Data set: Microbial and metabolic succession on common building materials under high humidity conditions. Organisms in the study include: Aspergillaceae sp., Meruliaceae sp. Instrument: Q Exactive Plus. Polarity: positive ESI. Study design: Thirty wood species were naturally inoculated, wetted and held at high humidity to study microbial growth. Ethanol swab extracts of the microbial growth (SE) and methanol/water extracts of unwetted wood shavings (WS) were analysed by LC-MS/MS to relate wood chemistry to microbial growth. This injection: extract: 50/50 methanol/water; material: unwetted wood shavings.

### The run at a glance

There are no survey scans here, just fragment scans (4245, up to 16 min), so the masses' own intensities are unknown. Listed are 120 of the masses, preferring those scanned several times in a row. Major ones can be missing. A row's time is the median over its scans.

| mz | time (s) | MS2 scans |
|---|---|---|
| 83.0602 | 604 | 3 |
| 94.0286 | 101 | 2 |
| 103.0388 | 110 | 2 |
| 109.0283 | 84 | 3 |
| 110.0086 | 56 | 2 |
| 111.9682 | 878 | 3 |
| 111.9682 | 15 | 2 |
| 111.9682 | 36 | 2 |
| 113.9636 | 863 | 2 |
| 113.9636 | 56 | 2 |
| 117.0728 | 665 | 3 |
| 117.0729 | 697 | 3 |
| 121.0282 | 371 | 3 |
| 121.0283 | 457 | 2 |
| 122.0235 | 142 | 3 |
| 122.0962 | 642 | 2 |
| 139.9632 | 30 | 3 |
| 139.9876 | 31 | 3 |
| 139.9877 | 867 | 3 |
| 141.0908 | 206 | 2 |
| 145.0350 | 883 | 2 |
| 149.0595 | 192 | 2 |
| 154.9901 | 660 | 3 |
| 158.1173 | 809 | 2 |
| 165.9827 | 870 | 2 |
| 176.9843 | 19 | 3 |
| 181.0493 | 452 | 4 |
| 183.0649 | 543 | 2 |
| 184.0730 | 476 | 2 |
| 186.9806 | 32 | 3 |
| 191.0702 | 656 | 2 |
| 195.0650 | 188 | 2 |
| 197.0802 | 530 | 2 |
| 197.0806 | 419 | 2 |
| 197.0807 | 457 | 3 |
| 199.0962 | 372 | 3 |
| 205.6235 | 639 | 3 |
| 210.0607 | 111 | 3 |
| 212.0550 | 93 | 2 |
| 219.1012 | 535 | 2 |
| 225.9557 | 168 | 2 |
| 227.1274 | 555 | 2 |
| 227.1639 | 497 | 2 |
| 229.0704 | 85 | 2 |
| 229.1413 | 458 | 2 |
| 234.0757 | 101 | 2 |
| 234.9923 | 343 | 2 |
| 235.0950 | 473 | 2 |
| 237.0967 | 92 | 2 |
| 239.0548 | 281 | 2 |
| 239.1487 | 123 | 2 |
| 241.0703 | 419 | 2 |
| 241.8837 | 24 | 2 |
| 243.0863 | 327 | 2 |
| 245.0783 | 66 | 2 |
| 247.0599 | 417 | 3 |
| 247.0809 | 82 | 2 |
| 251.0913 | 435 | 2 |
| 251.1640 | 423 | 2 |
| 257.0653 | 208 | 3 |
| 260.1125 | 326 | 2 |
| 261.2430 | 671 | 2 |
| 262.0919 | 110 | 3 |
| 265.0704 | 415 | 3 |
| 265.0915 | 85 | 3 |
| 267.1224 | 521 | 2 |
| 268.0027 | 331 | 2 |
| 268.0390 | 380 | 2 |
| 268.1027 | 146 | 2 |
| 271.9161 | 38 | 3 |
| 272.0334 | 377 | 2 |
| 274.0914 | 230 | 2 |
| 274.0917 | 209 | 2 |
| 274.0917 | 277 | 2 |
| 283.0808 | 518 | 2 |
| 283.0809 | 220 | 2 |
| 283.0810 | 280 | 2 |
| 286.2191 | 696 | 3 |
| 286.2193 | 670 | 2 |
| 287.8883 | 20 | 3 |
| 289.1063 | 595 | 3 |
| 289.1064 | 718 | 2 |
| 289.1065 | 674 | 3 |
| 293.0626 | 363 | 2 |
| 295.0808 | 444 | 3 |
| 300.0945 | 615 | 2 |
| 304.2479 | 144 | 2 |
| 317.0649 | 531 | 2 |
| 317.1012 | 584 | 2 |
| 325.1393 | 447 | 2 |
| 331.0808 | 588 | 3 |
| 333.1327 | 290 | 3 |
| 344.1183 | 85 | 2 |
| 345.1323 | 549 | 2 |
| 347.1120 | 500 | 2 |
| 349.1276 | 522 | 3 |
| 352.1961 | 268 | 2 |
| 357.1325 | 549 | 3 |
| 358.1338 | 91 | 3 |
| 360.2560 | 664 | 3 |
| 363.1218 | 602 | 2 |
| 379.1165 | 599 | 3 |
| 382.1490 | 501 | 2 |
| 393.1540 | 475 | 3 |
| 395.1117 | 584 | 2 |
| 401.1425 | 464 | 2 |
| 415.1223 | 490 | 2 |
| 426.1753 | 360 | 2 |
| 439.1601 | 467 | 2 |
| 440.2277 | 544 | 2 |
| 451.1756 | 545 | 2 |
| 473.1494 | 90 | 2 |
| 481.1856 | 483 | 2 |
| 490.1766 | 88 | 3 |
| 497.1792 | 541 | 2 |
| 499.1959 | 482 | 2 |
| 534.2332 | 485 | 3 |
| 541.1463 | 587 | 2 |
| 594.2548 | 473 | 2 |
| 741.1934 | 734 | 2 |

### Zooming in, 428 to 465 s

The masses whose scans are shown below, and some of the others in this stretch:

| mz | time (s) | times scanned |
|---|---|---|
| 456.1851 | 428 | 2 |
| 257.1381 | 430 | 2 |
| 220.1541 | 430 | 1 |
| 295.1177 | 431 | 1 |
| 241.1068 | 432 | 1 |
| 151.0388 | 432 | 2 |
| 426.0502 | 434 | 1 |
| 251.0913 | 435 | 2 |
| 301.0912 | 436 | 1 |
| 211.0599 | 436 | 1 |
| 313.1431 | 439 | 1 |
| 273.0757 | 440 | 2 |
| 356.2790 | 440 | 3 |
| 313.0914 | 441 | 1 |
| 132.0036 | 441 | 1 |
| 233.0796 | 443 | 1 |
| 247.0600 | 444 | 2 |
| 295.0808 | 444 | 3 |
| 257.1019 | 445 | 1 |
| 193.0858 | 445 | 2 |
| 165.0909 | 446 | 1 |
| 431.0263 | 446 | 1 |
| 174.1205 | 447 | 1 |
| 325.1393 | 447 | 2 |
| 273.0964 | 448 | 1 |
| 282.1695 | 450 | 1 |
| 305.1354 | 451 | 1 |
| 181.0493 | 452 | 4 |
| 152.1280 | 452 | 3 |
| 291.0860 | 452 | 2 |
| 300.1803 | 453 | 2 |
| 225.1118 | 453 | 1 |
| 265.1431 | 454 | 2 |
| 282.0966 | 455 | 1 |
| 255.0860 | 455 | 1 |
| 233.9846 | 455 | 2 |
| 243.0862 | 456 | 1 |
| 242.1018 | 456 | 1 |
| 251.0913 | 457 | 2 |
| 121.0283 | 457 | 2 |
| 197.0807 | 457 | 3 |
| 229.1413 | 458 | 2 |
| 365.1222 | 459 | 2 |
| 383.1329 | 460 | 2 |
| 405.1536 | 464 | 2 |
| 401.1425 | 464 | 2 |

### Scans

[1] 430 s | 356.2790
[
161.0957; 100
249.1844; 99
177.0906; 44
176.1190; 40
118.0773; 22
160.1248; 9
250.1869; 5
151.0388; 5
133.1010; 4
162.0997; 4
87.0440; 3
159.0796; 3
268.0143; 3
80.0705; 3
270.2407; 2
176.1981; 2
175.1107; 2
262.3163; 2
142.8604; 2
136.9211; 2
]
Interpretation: Tentatively 1,4-bis(2-tert-butylperoxypropan-2-yl)benzene, CC(C)(C)OOC(C)(C)c1ccc(C(C)(C)OOC(C)(C)C)cc1 (C20H34O4, [M+NH4]+). Estimated probability 0.57.
Peak formulas, by exact mass: m/z 118.0773 C9H10+•; m/z 151.0388 C8H7O3+; m/z 161.0957 C11H13O+; m/z 176.1190 C12H16O+•; m/z 177.0906 C11H13O2+
Ranked candidates for C20H34O4 [M+NH4]+: 1,4-bis(2-tert-butylperoxypropan-2-yl)benzene, CC(C)(C)OOC(C)(C)c1ccc(C(C)(C)OOC(C)(C)C)cc1 57%; none of these 43%

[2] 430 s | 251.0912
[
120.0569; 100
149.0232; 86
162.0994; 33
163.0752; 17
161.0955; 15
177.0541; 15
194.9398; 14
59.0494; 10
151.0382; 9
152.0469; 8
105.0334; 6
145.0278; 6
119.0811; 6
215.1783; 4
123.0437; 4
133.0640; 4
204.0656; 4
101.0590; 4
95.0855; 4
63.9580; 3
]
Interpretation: C13H15O5+; most likely C13H14O5 as [M+H]+. No structure assigned. Estimated probability 0.88.
Peak formulas, by exact mass: m/z 59.0494 C3H7O+; m/z 105.0334 C7H5O+; m/z 120.0569 C8H8O+•; m/z 123.0437 C7H7O2+; m/z 133.0640 C9H9O+; m/z 145.0278 C9H5O2+; m/z 149.0232 C8H5O3+; m/z 151.0382 C8H7O3+; m/z 161.0955 C11H13O+ loss of C2H2O4; m/z 163.0752 C10H11O2+ loss of C3H4O3; m/z 177.0541 C10H9O3+ loss of C3H6O2

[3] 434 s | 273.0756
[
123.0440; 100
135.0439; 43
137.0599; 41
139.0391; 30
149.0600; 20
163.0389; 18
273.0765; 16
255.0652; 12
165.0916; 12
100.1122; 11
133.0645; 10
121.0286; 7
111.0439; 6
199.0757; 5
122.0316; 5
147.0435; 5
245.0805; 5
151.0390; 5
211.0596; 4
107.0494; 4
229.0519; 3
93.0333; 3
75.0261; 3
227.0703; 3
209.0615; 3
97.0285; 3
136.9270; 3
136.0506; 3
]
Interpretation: C15H13O5+; most likely C15H12O5 as [M+H]+. No structure assigned. Estimated probability 0.83.
Peak formulas, by exact mass: m/z 111.0439 C6H7O2+; m/z 121.0286 C7H5O2+; m/z 123.0440 C7H7O2+; m/z 133.0645 C9H9O+; m/z 135.0439 C8H7O2+; m/z 137.0599 C8H9O2+; m/z 139.0391 C7H7O3+; m/z 147.0435 C9H7O2+; m/z 149.0600 C9H9O2+; m/z 151.0390 C8H7O3+; m/z 163.0389 C9H7O3+; m/z 199.0757 C13H11O2+ loss of C2H2O3; m/z 245.0805 C14H13O4+ loss of CO; m/z 255.0652 C15H11O4+ loss of H2O; m/z 273.0765 precursor

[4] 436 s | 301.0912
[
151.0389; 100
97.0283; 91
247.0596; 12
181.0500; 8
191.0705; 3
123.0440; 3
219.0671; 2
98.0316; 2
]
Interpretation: Tentative composition C13H17O8+. Estimated probability 0.81.
Peak formulas, by exact mass: m/z 97.0283 C5H5O2+; m/z 151.0389 C8H7O3+; m/z 181.0500 C9H9O4+; m/z 247.0596 C13H11O5+ loss of 3 H2O

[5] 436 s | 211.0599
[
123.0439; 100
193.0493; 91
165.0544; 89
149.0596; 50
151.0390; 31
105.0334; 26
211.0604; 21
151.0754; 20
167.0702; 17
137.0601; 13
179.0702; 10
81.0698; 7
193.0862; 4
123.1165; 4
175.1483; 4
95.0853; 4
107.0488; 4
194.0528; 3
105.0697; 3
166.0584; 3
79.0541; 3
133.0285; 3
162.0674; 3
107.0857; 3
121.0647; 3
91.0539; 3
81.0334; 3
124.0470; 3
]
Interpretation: The ion is C10H11O5+. Estimated probability 1.00.
Peak formulas, by exact mass: m/z 81.0698 C6H9+; m/z 105.0334 C7H5O+; m/z 123.0439 C7H7O2+ loss of C3H4O3; m/z 137.0601 C8H9O2+ loss of C2H2O3; m/z 149.0596 C9H9O2+ loss of CH2O3; m/z 151.0390 C8H7O3+ loss of C2H4O2; m/z 165.0544 C9H9O3+ loss of CH2O2; m/z 167.0702 C9H11O3+ loss of CO2; m/z 193.0493 C10H9O4+ loss of H2O; m/z 211.0604 precursor

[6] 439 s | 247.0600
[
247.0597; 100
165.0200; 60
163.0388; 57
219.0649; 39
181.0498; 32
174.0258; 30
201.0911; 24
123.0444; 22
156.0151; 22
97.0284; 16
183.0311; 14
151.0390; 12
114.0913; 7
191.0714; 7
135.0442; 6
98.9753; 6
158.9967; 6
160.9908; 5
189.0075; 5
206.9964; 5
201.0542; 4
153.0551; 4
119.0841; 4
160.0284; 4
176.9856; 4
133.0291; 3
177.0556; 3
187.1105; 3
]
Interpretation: Tentative composition C13H11O5+. Estimated probability 0.84.
Peak formulas, by exact mass: m/z 97.0284 C5H5O2+; m/z 123.0444 C7H7O2+; m/z 133.0291 C8H5O2+; m/z 135.0442 C8H7O2+; m/z 151.0390 C8H7O3+ loss of C5H4O2; m/z 163.0388 C9H7O3+ loss of C4H4O2; m/z 181.0498 C9H9O4+ loss of C4H2O; m/z 201.0542 C12H9O3+ loss of CH2O2; m/z 219.0649 C12H11O4+ loss of CO; m/z 247.0597 precursor

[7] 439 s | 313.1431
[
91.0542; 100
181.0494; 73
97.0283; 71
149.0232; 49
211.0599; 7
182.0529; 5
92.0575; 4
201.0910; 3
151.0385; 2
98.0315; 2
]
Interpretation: Likely Benzyl butyl phthalate, CCCCOC(=O)c1ccccc1C(=O)OCc1ccccc1 or a close isomer (C19H20O4, [M+H]+). Estimated probability 0.82. Likely class: Benzene and substituted derivatives.
Peak formulas, by exact mass: m/z 91.0542 C7H7+; m/z 97.0283 C5H5O2+; m/z 149.0232 C8H5O3+; m/z 181.0494 C9H9O4+

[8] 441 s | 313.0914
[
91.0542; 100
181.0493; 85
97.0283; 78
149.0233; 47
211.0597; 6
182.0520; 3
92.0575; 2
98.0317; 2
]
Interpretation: Tentative composition C14H17O8+. Estimated probability 0.61.
Peak formulas, by exact mass: m/z 91.0542 C7H7+; m/z 97.0283 C5H5O2+; m/z 149.0233 C8H5O3+; m/z 181.0493 C9H9O4+; m/z 211.0597 C10H11O5+

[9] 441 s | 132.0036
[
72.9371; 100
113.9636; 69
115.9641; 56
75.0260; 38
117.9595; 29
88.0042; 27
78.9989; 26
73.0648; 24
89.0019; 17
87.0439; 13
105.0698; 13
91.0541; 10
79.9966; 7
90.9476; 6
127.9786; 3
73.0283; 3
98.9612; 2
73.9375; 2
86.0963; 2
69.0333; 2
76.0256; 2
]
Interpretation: No formula scored well. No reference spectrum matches.

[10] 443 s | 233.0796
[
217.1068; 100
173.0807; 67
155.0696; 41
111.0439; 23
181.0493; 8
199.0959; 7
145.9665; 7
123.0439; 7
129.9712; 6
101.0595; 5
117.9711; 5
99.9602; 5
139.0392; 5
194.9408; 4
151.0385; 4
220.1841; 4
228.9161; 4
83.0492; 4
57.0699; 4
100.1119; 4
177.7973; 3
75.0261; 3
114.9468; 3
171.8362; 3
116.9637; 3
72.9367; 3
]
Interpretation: Tentative composition C13H13O4+. The call may need more than this one scan.

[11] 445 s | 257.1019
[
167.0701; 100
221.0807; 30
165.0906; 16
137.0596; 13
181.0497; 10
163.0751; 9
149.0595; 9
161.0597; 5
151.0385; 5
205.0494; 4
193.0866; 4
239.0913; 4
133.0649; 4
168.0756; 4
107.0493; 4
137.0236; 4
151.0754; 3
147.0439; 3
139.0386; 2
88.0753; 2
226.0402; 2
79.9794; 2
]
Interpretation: C12H17O6+; most likely C12H16O6 as [M+H]+. No structure assigned. Estimated probability 0.92.
Peak formulas, by exact mass: m/z 137.0596 C8H9O2+; m/z 149.0595 C9H9O2+; m/z 151.0385 C8H7O3+; m/z 161.0597 C10H9O2+; m/z 163.0751 C10H11O2+ loss of C2H6O4; m/z 165.0906 C10H13O2+ loss of C2H4O4; m/z 167.0701 C9H11O3+ loss of C3H6O3; m/z 181.0497 C9H9O4+ loss of C3H8O2; m/z 193.0866 C11H13O3+ loss of CH2O2 + H2O; m/z 205.0494 C11H9O4+; m/z 221.0807 C12H13O4+ loss of 2 H2O

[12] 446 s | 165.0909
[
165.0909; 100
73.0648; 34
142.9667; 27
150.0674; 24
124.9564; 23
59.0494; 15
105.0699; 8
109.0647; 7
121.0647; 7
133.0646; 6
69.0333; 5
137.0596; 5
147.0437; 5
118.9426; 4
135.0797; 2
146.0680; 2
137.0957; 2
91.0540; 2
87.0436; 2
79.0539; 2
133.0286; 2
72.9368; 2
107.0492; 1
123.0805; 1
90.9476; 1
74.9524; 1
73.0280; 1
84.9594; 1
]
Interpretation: The ion is C10H13O2+. Estimated probability 1.00.
Peak formulas, by exact mass: m/z 59.0494 C3H7O+; m/z 69.0333 C4H5O+ loss of C6H8O; m/z 73.0648 C4H9O+ loss of C6H4O; m/z 79.0539 C6H7+ loss of C4H6O2; m/z 87.0436 C4H7O2+ loss of C6H6; m/z 91.0540 C7H7+ loss of C3H6O2; m/z 105.0699 C8H9+ loss of C2H4O2; m/z 107.0492 C7H7O+ loss of C3H6O; m/z 109.0647 C7H9O+ loss of C3H4O; m/z 121.0647 C8H9O+ loss of C2H4O; m/z 123.0805 C8H11O+ loss of C2H2O; m/z 133.0646 C9H9O+ loss of CH4O; m/z 135.0797 C9H11O+ loss of CH2O; m/z 137.0596 C8H9O2+ loss of C2H4; m/z 137.0957 C9H13O+ loss of CO; m/z 150.0674 C9H10O2+•; m/z 165.0909 precursor

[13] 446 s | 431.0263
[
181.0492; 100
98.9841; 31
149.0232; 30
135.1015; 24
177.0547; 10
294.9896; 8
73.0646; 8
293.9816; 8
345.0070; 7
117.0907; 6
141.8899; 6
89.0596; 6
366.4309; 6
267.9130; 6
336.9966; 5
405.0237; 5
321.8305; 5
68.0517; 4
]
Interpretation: Small ions: 135.1015 C6H15O3+, 89.0596 C4H9O2+. No formula scored well. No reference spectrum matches.

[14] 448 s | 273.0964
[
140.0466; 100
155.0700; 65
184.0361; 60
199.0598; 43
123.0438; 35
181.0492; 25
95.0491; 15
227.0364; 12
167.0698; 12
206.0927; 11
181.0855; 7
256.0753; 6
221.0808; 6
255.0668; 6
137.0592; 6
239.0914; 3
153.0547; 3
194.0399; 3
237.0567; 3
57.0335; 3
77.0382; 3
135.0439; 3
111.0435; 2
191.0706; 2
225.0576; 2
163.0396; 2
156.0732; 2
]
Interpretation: C12H17O7+; most likely C12H16O7 as [M+H]+. No structure assigned. Estimated probability 0.97. Likely class: Benzene and substituted derivatives.
Peak formulas, by exact mass: m/z 95.0491 C6H7O+; m/z 123.0438 C7H7O2+; m/z 137.0592 C8H9O2+; m/z 140.0466 C7H8O3+•; m/z 155.0700 C8H11O3+; m/z 167.0698 C9H11O3+; m/z 181.0492 C9H9O4+ loss of C3H8O3; m/z 181.0855 C10H13O3+ loss of C2H4O4; m/z 184.0361 C8H8O5+•; m/z 199.0598 C9H11O5+ loss of C3H6O2
Ranked candidates for C12H16O7 [M+H]+: COc1cc(C(=O)O)cc(OC)c1OCC(O)CO (in silico) 13%; 2,3-dihydroxypropyl 4-hydroxy-3,5-dimethoxybenzoate, COc1cc(C(=O)OCC(O)CO)cc(OC)c1O 10%; COc1cc(C(=O)OC(CO)CO)cc(OC)c1O 10%; COc1cc(C(=O)O)cc(OC)c1OC(CO)CO (in silico) 3%; none of these 64%

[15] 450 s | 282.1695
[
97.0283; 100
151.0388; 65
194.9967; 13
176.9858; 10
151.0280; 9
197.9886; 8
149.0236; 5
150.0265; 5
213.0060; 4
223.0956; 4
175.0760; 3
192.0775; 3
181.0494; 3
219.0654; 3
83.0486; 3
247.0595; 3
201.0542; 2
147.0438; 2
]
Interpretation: The ion is C15H24NO4+. Estimated probability 0.93.
Peak formulas, by exact mass: m/z 97.0283 C5H5O2+; m/z 149.0236 C8H5O3+; m/z 151.0388 C8H7O3+

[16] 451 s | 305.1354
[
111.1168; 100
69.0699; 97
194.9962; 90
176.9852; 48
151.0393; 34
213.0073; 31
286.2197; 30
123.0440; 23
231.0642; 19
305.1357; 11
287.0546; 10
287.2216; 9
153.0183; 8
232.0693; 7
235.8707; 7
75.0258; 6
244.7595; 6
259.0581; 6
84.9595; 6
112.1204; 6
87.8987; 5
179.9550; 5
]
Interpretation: Tentative composition C15H22NaO5+. Estimated probability 0.78.
Peak formulas, by exact mass: m/z 69.0699 C5H9+; m/z 111.1168 C8H15+; m/z 123.0440 C7H7O2+; m/z 151.0393 C8H7O3+; m/z 153.0183 C7H5O4+; m/z 305.1357 precursor

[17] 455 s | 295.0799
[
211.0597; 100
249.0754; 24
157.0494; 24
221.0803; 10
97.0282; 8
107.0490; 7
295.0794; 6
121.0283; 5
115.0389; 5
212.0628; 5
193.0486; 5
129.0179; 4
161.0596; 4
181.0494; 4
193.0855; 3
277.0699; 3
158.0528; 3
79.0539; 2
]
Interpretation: C14H15O7+; most likely C14H14O7 as [M+H]+. No structure assigned. Estimated probability 0.95.
Peak formulas, by exact mass: m/z 97.0282 C5H5O2+; m/z 107.0490 C7H7O+; m/z 115.0389 C5H7O3+; m/z 121.0283 C7H5O2+; m/z 129.0179 C5H5O4+; m/z 157.0494 C7H9O4+; m/z 193.0486 C10H9O4+; m/z 211.0597 C10H11O5+ loss of C4H4O2; m/z 221.0803 C12H13O4+ loss of C2H2O3; m/z 249.0754 C13H13O5+ loss of CH2O2; m/z 295.0794 precursor
Ranked candidates for C14H14O7 [M+H]+: COCc1cc(=O)c(O)c(C(CC(=O)O)c2ccco2)o1 (in silico) 9%; Pestalotine A, O=C1CC2C=CC(OC3C=COC4OC(=O)CC34)OC2O1 5%; Pestalotine B, O=C1CC2C(OC3C=COC4OC(=O)CC34)C=COC2O1 4%; none of these 82%

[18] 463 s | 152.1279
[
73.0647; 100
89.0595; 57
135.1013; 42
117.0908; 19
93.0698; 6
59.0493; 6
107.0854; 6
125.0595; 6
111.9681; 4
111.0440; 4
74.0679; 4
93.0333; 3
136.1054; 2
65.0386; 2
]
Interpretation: Tentatively 2-(2-Ethoxyethoxy)ethanol, CCOCCOCCO (C6H14O3, [M+NH4]+). Estimated probability 0.54. Likely class: Organooxygen compounds.
Peak formulas, by exact mass: m/z 59.0493 C3H7O+; m/z 73.0647 C4H9O+; m/z 89.0595 C4H9O2+; m/z 117.0908 C6H13O2+ loss of H2O + NH3; m/z 135.1013 C6H15O3+ loss of NH3
Ranked candidates for C6H14O3 [M+NH4]+: 2-(2-Ethoxyethoxy)ethanol, CCOCCOCCO 54%; none of these 46%

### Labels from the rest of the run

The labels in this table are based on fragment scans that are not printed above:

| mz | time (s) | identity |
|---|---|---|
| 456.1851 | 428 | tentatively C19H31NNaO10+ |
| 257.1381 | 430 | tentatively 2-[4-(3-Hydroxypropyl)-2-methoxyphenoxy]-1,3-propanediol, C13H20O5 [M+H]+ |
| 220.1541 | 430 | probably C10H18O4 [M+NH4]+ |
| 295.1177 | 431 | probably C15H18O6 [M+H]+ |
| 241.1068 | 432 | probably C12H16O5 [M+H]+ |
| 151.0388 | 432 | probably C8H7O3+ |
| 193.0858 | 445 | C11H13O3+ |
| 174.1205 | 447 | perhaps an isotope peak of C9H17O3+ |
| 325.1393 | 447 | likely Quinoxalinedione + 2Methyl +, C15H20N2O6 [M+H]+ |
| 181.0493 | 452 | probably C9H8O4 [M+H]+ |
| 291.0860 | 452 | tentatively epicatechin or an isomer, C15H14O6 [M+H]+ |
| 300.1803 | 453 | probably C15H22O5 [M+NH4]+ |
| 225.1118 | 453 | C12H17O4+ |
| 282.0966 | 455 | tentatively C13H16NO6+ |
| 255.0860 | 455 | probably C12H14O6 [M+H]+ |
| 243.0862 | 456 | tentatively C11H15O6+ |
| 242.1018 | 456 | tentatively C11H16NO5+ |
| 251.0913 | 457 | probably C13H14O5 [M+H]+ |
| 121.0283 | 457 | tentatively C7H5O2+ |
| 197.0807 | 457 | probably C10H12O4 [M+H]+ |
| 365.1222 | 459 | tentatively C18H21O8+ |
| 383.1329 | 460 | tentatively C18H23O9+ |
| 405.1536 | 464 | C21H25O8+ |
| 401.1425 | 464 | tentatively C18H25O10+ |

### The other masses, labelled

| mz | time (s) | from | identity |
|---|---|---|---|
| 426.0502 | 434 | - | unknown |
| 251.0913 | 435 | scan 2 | probably C13H14O5 [M+H]+ |
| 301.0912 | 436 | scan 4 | tentatively C13H17O8+ |
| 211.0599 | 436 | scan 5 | C10H11O5+ |
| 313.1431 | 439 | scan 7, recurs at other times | likely Benzyl butyl phthalate or an isomer, C19H20O4 [M+H]+, usually a lab contaminant (perhaps background, or a peak's tail) |
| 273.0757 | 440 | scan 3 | probably C15H12O5 [M+H]+ |
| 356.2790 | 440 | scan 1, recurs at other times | tentatively 1,4-bis(2-tert-butylperoxypropan-2-yl)benzene, C20H34O4 [M+NH4]+, usually a lab contaminant (perhaps background, or a peak's tail) |
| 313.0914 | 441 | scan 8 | tentatively C14H17O8+ |
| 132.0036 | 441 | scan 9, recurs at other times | unknown (perhaps background, or a peak's tail) |
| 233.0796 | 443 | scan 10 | tentatively C13H13O4+ |
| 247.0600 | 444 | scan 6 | tentatively C13H11O5+ |
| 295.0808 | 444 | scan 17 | probably C14H14O7 [M+H]+ |
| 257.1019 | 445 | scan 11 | probably C12H16O6 [M+H]+ |
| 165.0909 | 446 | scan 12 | C10H13O2+ |
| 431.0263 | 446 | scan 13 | unknown |
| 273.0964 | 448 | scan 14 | probably C12H16O7 [M+H]+ |
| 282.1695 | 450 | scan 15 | C15H24NO4+ |
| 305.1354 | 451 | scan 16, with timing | probably [M+Na]+ of the molecule that gives 300.1803 (C15H22O5) |
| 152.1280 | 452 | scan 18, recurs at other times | tentatively 2-(2-Ethoxyethoxy)ethanol, C6H14O3 [M+NH4]+, usually a lab contaminant (perhaps background, or a peak's tail) |
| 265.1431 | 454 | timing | probably [M+H-H2O]+ of the molecule that gives 300.1803 (C15H22O5) |
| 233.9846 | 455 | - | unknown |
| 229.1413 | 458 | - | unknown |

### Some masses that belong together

- At 453 s, 3 masses probably come from one molecule, C15H22O5: 300.1803 [M+NH4]+, 305.1354 [M+Na]+ and 265.1431 [M+H-H2O]+.